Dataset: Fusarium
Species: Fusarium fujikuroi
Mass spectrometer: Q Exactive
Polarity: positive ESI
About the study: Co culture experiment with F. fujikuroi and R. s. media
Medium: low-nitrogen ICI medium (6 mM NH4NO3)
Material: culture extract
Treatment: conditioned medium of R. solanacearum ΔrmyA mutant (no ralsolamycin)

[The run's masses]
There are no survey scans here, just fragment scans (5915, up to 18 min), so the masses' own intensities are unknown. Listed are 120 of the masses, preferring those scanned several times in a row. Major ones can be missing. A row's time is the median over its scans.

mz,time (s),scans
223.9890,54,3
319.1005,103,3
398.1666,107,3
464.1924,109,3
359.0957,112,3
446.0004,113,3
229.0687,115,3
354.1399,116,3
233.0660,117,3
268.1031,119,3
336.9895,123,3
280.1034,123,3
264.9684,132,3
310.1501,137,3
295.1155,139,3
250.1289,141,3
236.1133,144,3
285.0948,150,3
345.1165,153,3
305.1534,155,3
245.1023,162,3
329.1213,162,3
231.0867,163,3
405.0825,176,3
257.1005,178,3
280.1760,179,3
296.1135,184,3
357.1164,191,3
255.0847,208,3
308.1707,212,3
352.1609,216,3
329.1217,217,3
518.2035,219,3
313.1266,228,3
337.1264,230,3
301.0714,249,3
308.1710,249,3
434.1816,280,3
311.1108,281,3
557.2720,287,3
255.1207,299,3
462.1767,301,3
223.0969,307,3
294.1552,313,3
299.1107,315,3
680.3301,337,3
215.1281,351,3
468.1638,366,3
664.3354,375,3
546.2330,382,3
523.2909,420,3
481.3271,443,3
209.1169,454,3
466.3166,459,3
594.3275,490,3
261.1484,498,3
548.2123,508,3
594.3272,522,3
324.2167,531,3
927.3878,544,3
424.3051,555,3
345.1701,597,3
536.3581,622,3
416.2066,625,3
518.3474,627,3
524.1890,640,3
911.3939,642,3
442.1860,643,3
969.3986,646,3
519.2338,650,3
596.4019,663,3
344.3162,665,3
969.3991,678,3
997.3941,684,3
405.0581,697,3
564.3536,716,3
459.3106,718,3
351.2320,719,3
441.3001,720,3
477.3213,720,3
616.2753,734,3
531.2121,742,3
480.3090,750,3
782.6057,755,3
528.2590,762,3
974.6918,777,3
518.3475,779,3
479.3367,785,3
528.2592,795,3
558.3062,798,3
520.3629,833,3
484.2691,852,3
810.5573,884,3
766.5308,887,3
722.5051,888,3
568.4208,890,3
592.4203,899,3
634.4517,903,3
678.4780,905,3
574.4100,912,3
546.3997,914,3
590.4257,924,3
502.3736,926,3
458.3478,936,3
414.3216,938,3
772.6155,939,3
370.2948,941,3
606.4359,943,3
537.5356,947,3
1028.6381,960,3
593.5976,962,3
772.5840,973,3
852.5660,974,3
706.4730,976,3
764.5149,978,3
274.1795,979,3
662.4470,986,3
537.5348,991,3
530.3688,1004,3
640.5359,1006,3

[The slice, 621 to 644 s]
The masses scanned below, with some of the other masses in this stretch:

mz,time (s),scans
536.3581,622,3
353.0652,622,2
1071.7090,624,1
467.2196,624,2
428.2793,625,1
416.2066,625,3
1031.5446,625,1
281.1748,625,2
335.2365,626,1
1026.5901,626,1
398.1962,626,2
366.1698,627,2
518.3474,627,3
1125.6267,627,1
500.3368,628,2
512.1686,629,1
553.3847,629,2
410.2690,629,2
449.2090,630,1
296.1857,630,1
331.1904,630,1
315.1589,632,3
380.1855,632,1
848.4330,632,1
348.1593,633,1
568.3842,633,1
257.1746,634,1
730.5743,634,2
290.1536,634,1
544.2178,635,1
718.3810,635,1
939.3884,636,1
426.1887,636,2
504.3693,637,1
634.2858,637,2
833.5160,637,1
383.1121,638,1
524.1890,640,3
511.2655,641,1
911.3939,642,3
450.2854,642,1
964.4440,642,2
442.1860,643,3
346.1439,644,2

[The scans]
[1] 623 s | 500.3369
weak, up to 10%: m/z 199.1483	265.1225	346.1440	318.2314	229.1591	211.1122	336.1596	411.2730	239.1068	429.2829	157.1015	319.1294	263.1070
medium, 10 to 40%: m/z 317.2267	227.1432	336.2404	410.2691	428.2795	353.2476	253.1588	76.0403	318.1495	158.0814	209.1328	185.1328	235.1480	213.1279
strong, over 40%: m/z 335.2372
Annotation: Best ion formula, uncertain: C30H46NO5+. A better scan would help confirm this. Confidence 0.75.
Annotated peaks: 76.0403 C2H6NO2+ | 157.1015 C12H13+ | 158.0814 C7H12NO3+ | 185.1328 C14H17+ | 199.1483 C15H19+ | 209.1328 C16H17+ | 211.1122 C15H15O+ | 213.1279 C15H17O+ | 227.1432 C16H19O+ | 229.1591 C16H21O+ | 235.1480 C18H19+ | 239.1068 C16H15O2+ | 253.1588 C18H21O+ | 263.1070 C18H15O2+ | 265.1225 C18H17O2+ | 335.2372 C24H31O+ (C6H15NO4 lost) | 353.2476 C24H33O2+ (C6H13NO3 lost) | 410.2691 C26H36NO3+ (C4H10O2 lost) | 428.2795 C26H38NO4+ (C4H8O lost)

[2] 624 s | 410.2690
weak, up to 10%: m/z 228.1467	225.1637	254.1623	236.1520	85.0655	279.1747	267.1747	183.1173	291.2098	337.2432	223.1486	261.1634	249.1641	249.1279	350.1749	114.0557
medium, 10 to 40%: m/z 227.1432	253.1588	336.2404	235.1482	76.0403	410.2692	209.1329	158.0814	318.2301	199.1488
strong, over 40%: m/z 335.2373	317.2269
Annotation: Ion formula C26H36NO3+; adduct and structure open. This ion alone may not settle the call. Confidence 0.91.
Annotated peaks: 76.0403 C2H6NO2+ | 85.0655 C5H9O+ | 158.0814 C7H12NO3+ | 183.1173 C14H15+ | 199.1488 C15H19+ | 209.1329 C16H17+ | 225.1637 C17H21+ (C9H15NO3 lost) | 227.1432 C16H19O+ (C10H17NO2 lost) | 235.1482 C18H19+ (C8H17NO3 lost) | 253.1588 C18H21O+ (C8H15NO2 lost) | 267.1747 C19H23O+ (C7H13NO2 lost) | 279.1747 C20H23O+ (C6H13NO2 lost) | 317.2269 C24H29+ (C2H7NO3 lost) | 335.2373 C24H31O+ (C2H5NO2 lost) | 410.2692 C26H36NO3+ precursor

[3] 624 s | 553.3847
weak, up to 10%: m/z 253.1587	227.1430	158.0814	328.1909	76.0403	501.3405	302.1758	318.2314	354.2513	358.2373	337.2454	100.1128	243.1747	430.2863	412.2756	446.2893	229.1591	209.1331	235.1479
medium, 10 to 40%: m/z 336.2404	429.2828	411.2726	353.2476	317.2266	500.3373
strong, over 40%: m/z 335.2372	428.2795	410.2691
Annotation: C30H53N2O7+; most likely C30H49NO7 as [M+NH4]+. No structure assigned.

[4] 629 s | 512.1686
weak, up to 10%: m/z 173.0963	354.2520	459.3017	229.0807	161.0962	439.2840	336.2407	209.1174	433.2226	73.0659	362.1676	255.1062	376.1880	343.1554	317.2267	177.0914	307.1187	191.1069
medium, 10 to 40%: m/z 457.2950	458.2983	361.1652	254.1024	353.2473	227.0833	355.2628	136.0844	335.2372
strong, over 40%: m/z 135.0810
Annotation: C25H31KNO8+; most likely C25H31NO8 as [M+K]+. No structure assigned. This ion alone may not settle the call. Confidence 0.75.
Annotated peaks: 73.0659 C4H9O+ | 135.0810 C9H11O+ | 161.0962 C11H13O+ | 173.0963 C12H13O+ | 209.1174 C12H17O3+ | 227.0833 C13H16KO+ | 254.1024 C12H16NO5+ | 361.1652 C20H25O6+ (C5H6KNO2 lost)

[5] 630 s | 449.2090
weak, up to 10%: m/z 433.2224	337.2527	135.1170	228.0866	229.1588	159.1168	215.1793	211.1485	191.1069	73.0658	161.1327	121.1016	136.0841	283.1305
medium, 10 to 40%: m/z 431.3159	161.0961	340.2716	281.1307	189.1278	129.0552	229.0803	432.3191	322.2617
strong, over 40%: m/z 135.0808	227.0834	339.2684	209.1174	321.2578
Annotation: C25H34ClO5+; most likely C25H33ClO5 as [M+H]+. No structure assigned. Confidence 0.77. Class: Benzene and substituted derivatives.
Annotated peaks: 73.0658 C4H9O+ | 121.1016 C9H13+ | 129.0552 C6H9O3+ | 135.0808 C9H11O+ | 135.1170 C10H15+ | 159.1168 C12H15+ | 161.0961 C11H13O+ | 161.1327 C12H17+ | 189.1278 C13H17O+ | 191.1069 C12H15O2+ | 209.1174 C12H17O3+ | 211.1485 C16H19+ | 215.1793 C16H23+ | 227.0834 C12H16ClO2+ | 229.1588 C16H21O+ | 281.1307 C16H22ClO2+ (C9H12O3 lost) | 283.1305 C12H24ClO5+ (C13H10 lost) | 337.2527 C24H33O+ (CHClO4 lost)

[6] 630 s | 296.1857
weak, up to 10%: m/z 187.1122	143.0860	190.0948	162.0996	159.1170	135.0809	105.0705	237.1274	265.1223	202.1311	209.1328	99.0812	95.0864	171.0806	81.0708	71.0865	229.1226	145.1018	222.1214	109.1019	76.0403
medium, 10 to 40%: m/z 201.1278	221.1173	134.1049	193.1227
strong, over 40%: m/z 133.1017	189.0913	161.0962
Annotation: C16H26NO4+; most likely C16H22O4 as [M+NH4]+. No structure assigned. Confidence 0.97.
Annotated peaks: 95.0864 C7H11+ | 99.0812 C6H11O+ (C10H15NO3 lost) | 105.0705 C8H9+ (C8H17NO4 lost) | 133.1017 C10H13+ (C6H13NO4 lost) | 135.0809 C9H11O+ (C7H15NO3 lost) | 143.0860 C11H11+ | 159.1170 C12H15+ (C4H11NO4 lost) | 161.0962 C11H13O+ (C5H13NO3 lost) | 187.1122 C13H15O+ | 193.1227 C12H17O2+ (C4H9NO2 lost) | 201.1278 C14H17O+ | 221.1173 C13H17O3+ (C3H9NO lost)

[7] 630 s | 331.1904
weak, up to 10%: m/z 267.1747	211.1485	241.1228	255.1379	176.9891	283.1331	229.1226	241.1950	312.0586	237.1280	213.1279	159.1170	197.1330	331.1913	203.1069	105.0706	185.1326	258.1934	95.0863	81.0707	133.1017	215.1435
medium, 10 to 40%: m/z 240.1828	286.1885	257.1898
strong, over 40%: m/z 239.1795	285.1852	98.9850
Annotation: C20H27O4+; most likely C20H26O4 as [M+H]+. No structure assigned. Confidence 0.82.
Annotated peaks: 211.1485 C16H19+ (C4H8O4 lost) | 213.1279 C15H17O+ (C5H10O3 lost) | 229.1226 C15H17O2+ (C5H10O2 lost) | 237.1280 C17H17O+ | 239.1795 C18H23+ (C2H4O4 lost) | 241.1228 C16H17O2+ (C4H10O2 lost) | 241.1950 C18H25+ (C2H2O4 lost) | 255.1379 C17H19O2+ (C3H8O2 lost) | 257.1898 C18H25O+ (C2H2O3 lost) | 267.1747 C19H23O+ (CH2O2 + H2O lost) | 283.1331 C18H19O3+ | 285.1852 C19H25O2+ (CH2O2 lost) | 331.1913 C20H27O4+ precursor

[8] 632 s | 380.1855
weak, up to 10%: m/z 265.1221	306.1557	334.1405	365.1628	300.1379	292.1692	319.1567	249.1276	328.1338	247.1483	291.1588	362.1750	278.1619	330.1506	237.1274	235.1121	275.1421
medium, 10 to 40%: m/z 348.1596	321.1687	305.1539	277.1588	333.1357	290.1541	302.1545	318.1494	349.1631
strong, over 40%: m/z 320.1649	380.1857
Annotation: Best ion formula, uncertain: C23H26NO4+. Confidence 0.82.
Annotated peaks: 247.1483 C19H19+ (C4H7NO4 lost) | 249.1276 C18H17O+ (C5H9NO3 lost) | 277.1588 C20H21O+ (C3H5NO3 lost) | 290.1541 C20H20NO+ (C3H6O3 lost) | 302.1545 C21H20NO+ (C2H6O3 lost) | 305.1539 C21H21O2+ (C2H5NO2 lost) | 318.1494 C21H20NO2+ (C2H6O2 lost) | 320.1649 C21H22NO2+ (C2H4O2 lost) | 328.1338 C22H18NO2+ | 333.1357 C21H19NO3+• | 348.1596 C22H22NO3+ (CH4O lost) | 362.1750 C23H24NO3+ (H2O lost) | 380.1857 C23H26NO4+ precursor

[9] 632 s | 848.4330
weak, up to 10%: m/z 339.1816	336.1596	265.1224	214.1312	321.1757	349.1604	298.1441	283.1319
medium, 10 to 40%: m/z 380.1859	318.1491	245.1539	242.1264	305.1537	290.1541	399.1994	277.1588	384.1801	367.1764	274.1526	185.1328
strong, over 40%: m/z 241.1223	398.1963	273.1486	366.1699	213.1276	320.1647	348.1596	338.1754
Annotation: C46H62N3O12+; most likely C23H29NO6 as [2M+NH4]+. No structure assigned. This ion alone may not settle the call. Confidence 0.87.
Annotated peaks: 185.1328 C14H17+ | 213.1276 C15H17O+ | 245.1539 C16H21O2+ | 265.1224 C18H17O2+ | 273.1486 C17H21O3+ | 277.1588 C20H21O+ | 290.1541 C20H20NO+ | 298.1441 C18H20NO3+ | 318.1491 C21H20NO2+ | 320.1647 C21H22NO2+ | 336.1596 C21H22NO3+ | 338.1754 C21H24NO3+ | 348.1596 C22H22NO3+ | 366.1699 C22H24NO4+ | 367.1764 C19H27O7+ | 380.1859 C23H26NO4+ | 384.1801 C19H28O8+• | 398.1963 C23H28NO5+

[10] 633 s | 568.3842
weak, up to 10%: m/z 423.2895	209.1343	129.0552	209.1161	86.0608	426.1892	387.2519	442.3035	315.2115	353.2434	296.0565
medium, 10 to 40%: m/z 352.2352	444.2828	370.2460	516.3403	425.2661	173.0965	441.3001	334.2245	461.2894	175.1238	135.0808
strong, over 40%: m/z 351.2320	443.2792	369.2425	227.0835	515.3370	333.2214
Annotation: By mass alone: 135.0808 C9H11O+, 129.0552 C6H9O3+, 86.0608 C4H8NO+.

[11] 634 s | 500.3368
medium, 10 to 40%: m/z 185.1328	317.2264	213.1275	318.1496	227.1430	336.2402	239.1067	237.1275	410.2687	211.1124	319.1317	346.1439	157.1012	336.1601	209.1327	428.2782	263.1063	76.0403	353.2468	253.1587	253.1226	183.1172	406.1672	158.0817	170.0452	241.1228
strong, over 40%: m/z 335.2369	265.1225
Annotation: Comes out with scan 3, and the two masses fit one molecule, C30H49NO7, as [M+NH4]+ there and [M+H-2H2O]+ here. That would make the ion C30H46NO5+.
Annotated peaks: 76.0403 C2H6NO2+ | 157.1012 C12H13+ | 158.0817 C7H12NO3+ | 170.0452 C7H8NO4+ | 183.1172 C14H15+ | 185.1328 C14H17+ | 209.1327 C16H17+ | 211.1124 C15H15O+ | 213.1275 C15H17O+ | 227.1430 C16H19O+ | 237.1275 C17H17O+ | 239.1067 C16H15O2+ | 241.1228 C16H17O2+ | 253.1226 C17H17O2+ | 253.1587 C18H21O+ | 265.1225 C18H17O2+ | 335.2369 C24H31O+ (C6H15NO4 lost) | 410.2687 C26H36NO3+ (C4H10O2 lost)

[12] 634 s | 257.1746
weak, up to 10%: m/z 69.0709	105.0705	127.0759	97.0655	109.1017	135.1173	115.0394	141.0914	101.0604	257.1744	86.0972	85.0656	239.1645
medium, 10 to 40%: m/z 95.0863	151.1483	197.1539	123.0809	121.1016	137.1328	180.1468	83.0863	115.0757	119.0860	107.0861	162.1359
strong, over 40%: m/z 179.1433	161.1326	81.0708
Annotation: C14H25O4+; most likely C14H24O4 as [M+H]+. No structure assigned. Confidence 0.89.
Annotated peaks: 69.0709 C5H9+ (C9H16O4 lost) | 81.0708 C6H9+ (C8H16O4 lost) | 83.0863 C6H11+ (C8H14O4 lost) | 85.0656 C5H9O+ (C9H16O3 lost) | 95.0863 C7H11+ (C7H14O4 lost) | 97.0655 C6H9O+ (C8H16O3 lost) | 101.0604 C5H9O2+ (C9H16O2 lost) | 105.0705 C8H9+ | 107.0861 C8H11+ (C6H14O4 lost) | 109.1017 C8H13+ (C6H12O4 lost) | 115.0394 C5H7O3+ (C9H18O lost) | 115.0757 C6H11O2+ (C8H14O2 lost) | 119.0860 C9H11+ | 121.1016 C9H13+ (C5H12O4 lost) | 123.0809 C8H11O+ (C6H14O3 lost) | 127.0759 C7H11O2+ (C7H14O2 lost) | 135.1173 C10H15+ (C4H10O4 lost) | 137.1328 C10H17+ (C4H8O4 lost) | 141.0914 C8H13O2+ (C6H12O2 lost) | 151.1483 C11H19+ (C3H6O4 lost) | 161.1326 C12H17+ | 179.1433 C12H19O+ (C2H6O3 lost) | 197.1539 C12H21O2+ (C2H4O2 lost) | 239.1645 C14H23O3+ (H2O lost) | 257.1744 C14H25O4+ precursor

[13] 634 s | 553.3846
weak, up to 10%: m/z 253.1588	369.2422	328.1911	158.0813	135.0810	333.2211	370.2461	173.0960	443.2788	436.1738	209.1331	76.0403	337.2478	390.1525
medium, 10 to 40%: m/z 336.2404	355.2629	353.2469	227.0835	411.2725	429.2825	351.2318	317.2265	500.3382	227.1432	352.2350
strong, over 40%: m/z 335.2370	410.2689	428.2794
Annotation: C30H53N2O7+; most likely C30H49NO7 as [M+NH4]+. No structure assigned.

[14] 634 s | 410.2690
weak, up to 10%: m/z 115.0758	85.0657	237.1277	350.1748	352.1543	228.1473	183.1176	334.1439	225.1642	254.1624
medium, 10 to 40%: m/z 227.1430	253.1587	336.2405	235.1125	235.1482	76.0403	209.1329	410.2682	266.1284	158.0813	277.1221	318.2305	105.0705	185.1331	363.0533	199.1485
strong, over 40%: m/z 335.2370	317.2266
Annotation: Ranked ion formulas (unconfirmed): C26H36NO3+, score 0.79. Top candidate: [M+H]+ of C26H35NO3. Under C26H36NO3+: fragments: 335.2370 C24H31O+, 317.2266 C24H29+, 253.1587 C18H21O+, 237.1277 C17H17O+, 235.1482 C18H19+, 235.1125 C17H15O+, 227.1430 C16H19O+, 225.1642 C17H21+, 209.1329 C16H17+, 199.1485 C15H19+, 185.1331 C14H17+, 183.1176 C14H15+, 158.0813 C7H12NO3+, 115.0758 C6H11O2+, 105.0705 C8H9+, 85.0657 C5H9O+, 76.0403 C2H6NO2+.

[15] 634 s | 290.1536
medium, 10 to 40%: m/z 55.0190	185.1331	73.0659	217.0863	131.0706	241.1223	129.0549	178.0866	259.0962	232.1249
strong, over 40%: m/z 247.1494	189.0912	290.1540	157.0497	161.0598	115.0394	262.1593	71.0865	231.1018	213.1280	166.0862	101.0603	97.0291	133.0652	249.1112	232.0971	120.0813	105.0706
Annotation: Precursor loses CO to 262.1593, HNCO to 247.1494. By mass alone: 131.0706 C6H11O3+, 129.0549 C6H9O3+, 120.0813 C8H10N+, 115.0394 C5H7O3+, 105.0706 C8H9+, 101.0603 C5H9O2+, 97.0291 C5H5O2+. Often a marker: 120.0813 (phenylalanine immonium); isomers are possible.

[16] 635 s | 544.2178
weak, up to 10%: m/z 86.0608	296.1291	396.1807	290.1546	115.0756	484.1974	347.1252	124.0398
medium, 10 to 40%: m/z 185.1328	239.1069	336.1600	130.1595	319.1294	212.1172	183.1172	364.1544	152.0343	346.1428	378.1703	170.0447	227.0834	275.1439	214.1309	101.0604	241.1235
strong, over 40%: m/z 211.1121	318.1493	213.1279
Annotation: C28H34NO10+; most likely C28H33NO10 as [M+H]+. No structure assigned. Confidence 0.97.
Annotated peaks: 86.0608 C4H8NO+ | 101.0604 C5H9O2+ | 115.0756 C6H11O2+ | 124.0398 C6H6NO2+ | 130.1595 C8H20N+ | 152.0343 C7H6NO3+ | 170.0447 C7H8NO4+ | 183.1172 C14H15+ | 185.1328 C14H17+ | 211.1121 C15H15O+ | 213.1279 C15H17O+ | 239.1069 C16H15O2+ | 241.1235 C16H17O2+ | 275.1439 C20H19O+ | 290.1546 C20H20NO+ | 296.1291 C18H18NO3+ | 318.1493 C21H20NO2+ | 336.1600 C21H22NO3+ | 346.1428 C19H22O6+• | 364.1544 C22H22NO4+ (C6H12O6 lost) | 378.1703 C23H24NO4+ (C5H10O6 lost) | 396.1807 C23H26NO5+ (C5H8O5 lost) | 484.1974 C26H30NO8+ (C2H4O2 lost)

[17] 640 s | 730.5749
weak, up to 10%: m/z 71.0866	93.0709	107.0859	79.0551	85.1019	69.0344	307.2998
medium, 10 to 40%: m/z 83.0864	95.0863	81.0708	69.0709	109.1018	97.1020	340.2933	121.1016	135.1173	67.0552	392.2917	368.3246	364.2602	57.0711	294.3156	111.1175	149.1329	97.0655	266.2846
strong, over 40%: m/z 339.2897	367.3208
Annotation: Ion formula C41H81NO7P+; adduct and structure open. Confidence 1.00. Class: Glycerophospholipids.
Annotated peaks: 57.0711 C4H9+ | 67.0552 C5H7+ | 69.0344 C4H5O+ | 69.0709 C5H9+ | 71.0866 C5H11+ | 79.0551 C6H7+ | 81.0708 C6H9+ | 83.0864 C6H11+ | 85.1019 C6H13+ | 93.0709 C7H9+ | 95.0863 C7H11+ | 97.0655 C6H9O+ | 97.1020 C7H13+ | 107.0859 C8H11+ | 109.1018 C8H13+ | 111.1175 C8H15+ | 121.1016 C9H13+ | 135.1173 C10H15+ | 149.1329 C11H17+ | 266.2846 C18H36N+ | 294.3156 C20H40N+ | 307.2998 C21H39O+ | 339.2897 C21H39O3+ | 367.3208 C23H43O3+

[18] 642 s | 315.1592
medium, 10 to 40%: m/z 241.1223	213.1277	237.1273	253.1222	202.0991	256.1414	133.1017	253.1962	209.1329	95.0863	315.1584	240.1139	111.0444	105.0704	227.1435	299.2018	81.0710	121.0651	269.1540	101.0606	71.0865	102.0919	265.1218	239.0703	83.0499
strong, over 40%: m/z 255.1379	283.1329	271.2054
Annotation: Ion formula C19H23O4+; adduct and structure open. Confidence 1.00.
Annotated peaks: 71.0865 C5H11+ | 81.0710 C6H9+ | 83.0499 C5H7O+ | 95.0863 C7H11+ | 101.0606 C5H9O2+ | 105.0704 C8H9+ | 111.0444 C6H7O2+ | 121.0651 C8H9O+ (C11H14O3 lost) | 133.1017 C10H13+ (C9H10O4 lost) | 202.0991 C13H14O2+• | 209.1329 C16H17+ (C3H6O4 lost) | 213.1277 C15H17O+ (C4H6O3 lost) | 227.1435 C16H19O+ (C3H4O3 lost) | 237.1273 C17H17O+ (C2H6O3 lost) | 241.1223 C16H17O2+ (C3H6O2 lost) | 253.1222 C17H17O2+ (C2H6O2 lost) | 255.1379 C17H19O2+ (C2H4O2 lost) | 269.1540 C18H21O2+ (CH2O2 lost) | 283.1329 C18H19O3+ (CH4O lost) | 315.1584 C19H23O4+ precursor

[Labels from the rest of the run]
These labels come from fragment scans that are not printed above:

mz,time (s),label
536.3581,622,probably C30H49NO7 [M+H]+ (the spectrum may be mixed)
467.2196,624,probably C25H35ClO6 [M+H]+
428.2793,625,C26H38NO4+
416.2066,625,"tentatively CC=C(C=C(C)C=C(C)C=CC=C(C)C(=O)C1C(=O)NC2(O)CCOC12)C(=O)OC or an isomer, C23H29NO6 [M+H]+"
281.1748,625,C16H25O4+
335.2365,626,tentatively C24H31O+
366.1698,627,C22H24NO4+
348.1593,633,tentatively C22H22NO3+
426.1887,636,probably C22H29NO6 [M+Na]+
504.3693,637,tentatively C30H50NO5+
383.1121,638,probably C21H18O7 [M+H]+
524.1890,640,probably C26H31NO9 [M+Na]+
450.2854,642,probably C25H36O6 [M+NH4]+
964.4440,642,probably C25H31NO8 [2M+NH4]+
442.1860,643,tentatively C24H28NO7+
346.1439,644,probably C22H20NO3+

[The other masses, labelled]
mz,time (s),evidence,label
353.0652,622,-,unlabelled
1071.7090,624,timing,probably [2M+H]+ of the molecule that gives 536.3581 (C30H49NO7)
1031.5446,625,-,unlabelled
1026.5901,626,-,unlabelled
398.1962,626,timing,probably [M+H-H2O]+ of the molecule that gives 416.2066 (C23H29NO6)
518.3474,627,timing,probably [M+H-H2O]+ of the molecule that gives 553.3847 (C30H49NO7)
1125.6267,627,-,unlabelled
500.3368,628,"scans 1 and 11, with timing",probably [M+H-2H2O]+ of the molecule that gives 553.3847 (C30H49NO7)
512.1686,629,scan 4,probably C25H31NO8 [M+K]+
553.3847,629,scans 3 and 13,probably C30H49NO7 [M+NH4]+
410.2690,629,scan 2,probably C26H36NO3+
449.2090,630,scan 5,probably C25H33ClO5 [M+H]+
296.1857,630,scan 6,probably C16H22O4 [M+NH4]+
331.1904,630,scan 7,probably C20H26O4 [M+H]+
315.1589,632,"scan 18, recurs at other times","C19H23O4+ (perhaps background, or a peak's tail)"
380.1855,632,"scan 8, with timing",probably [M+H-2H2O]+ of the molecule that gives 848.4330 (C23H29NO6)
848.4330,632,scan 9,probably C23H29NO6 [2M+NH4]+
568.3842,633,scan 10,unlabelled
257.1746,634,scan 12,probably C14H24O4 [M+H]+
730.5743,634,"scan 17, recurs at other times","C41H81NO7P+ (perhaps background, or a peak's tail)"
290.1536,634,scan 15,unlabelled
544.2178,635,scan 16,probably C28H33NO10 [M+H]+
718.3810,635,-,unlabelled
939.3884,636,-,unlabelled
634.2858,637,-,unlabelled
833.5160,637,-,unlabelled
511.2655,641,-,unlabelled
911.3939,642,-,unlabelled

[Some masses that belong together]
- At 622 s, 2 masses probably come from one molecule, C30H49NO7: 536.3581 [M+H]+ and 1071.7090 [2M+H]+.
- At 625 s, 2 masses probably come from one molecule, tentatively CC=C(C=C(C)C=C(C)C=CC=C(C)C(=O)C1C(=O)NC2(O)CCOC12)C(=O)OC or an isomer (C23H29NO6): 416.2066 [M+H]+ and 398.1962 [M+H-H2O]+.
- At 629 s, 3 masses probably come from one molecule, C30H49NO7: 553.3847 [M+NH4]+, 518.3474 [M+H-H2O]+ and 500.3368 [M+H-2H2O]+.
- At 632 s, 2 masses probably come from one molecule, C23H29NO6: 848.4330 [2M+NH4]+ and 380.1855 [M+H-2H2O]+.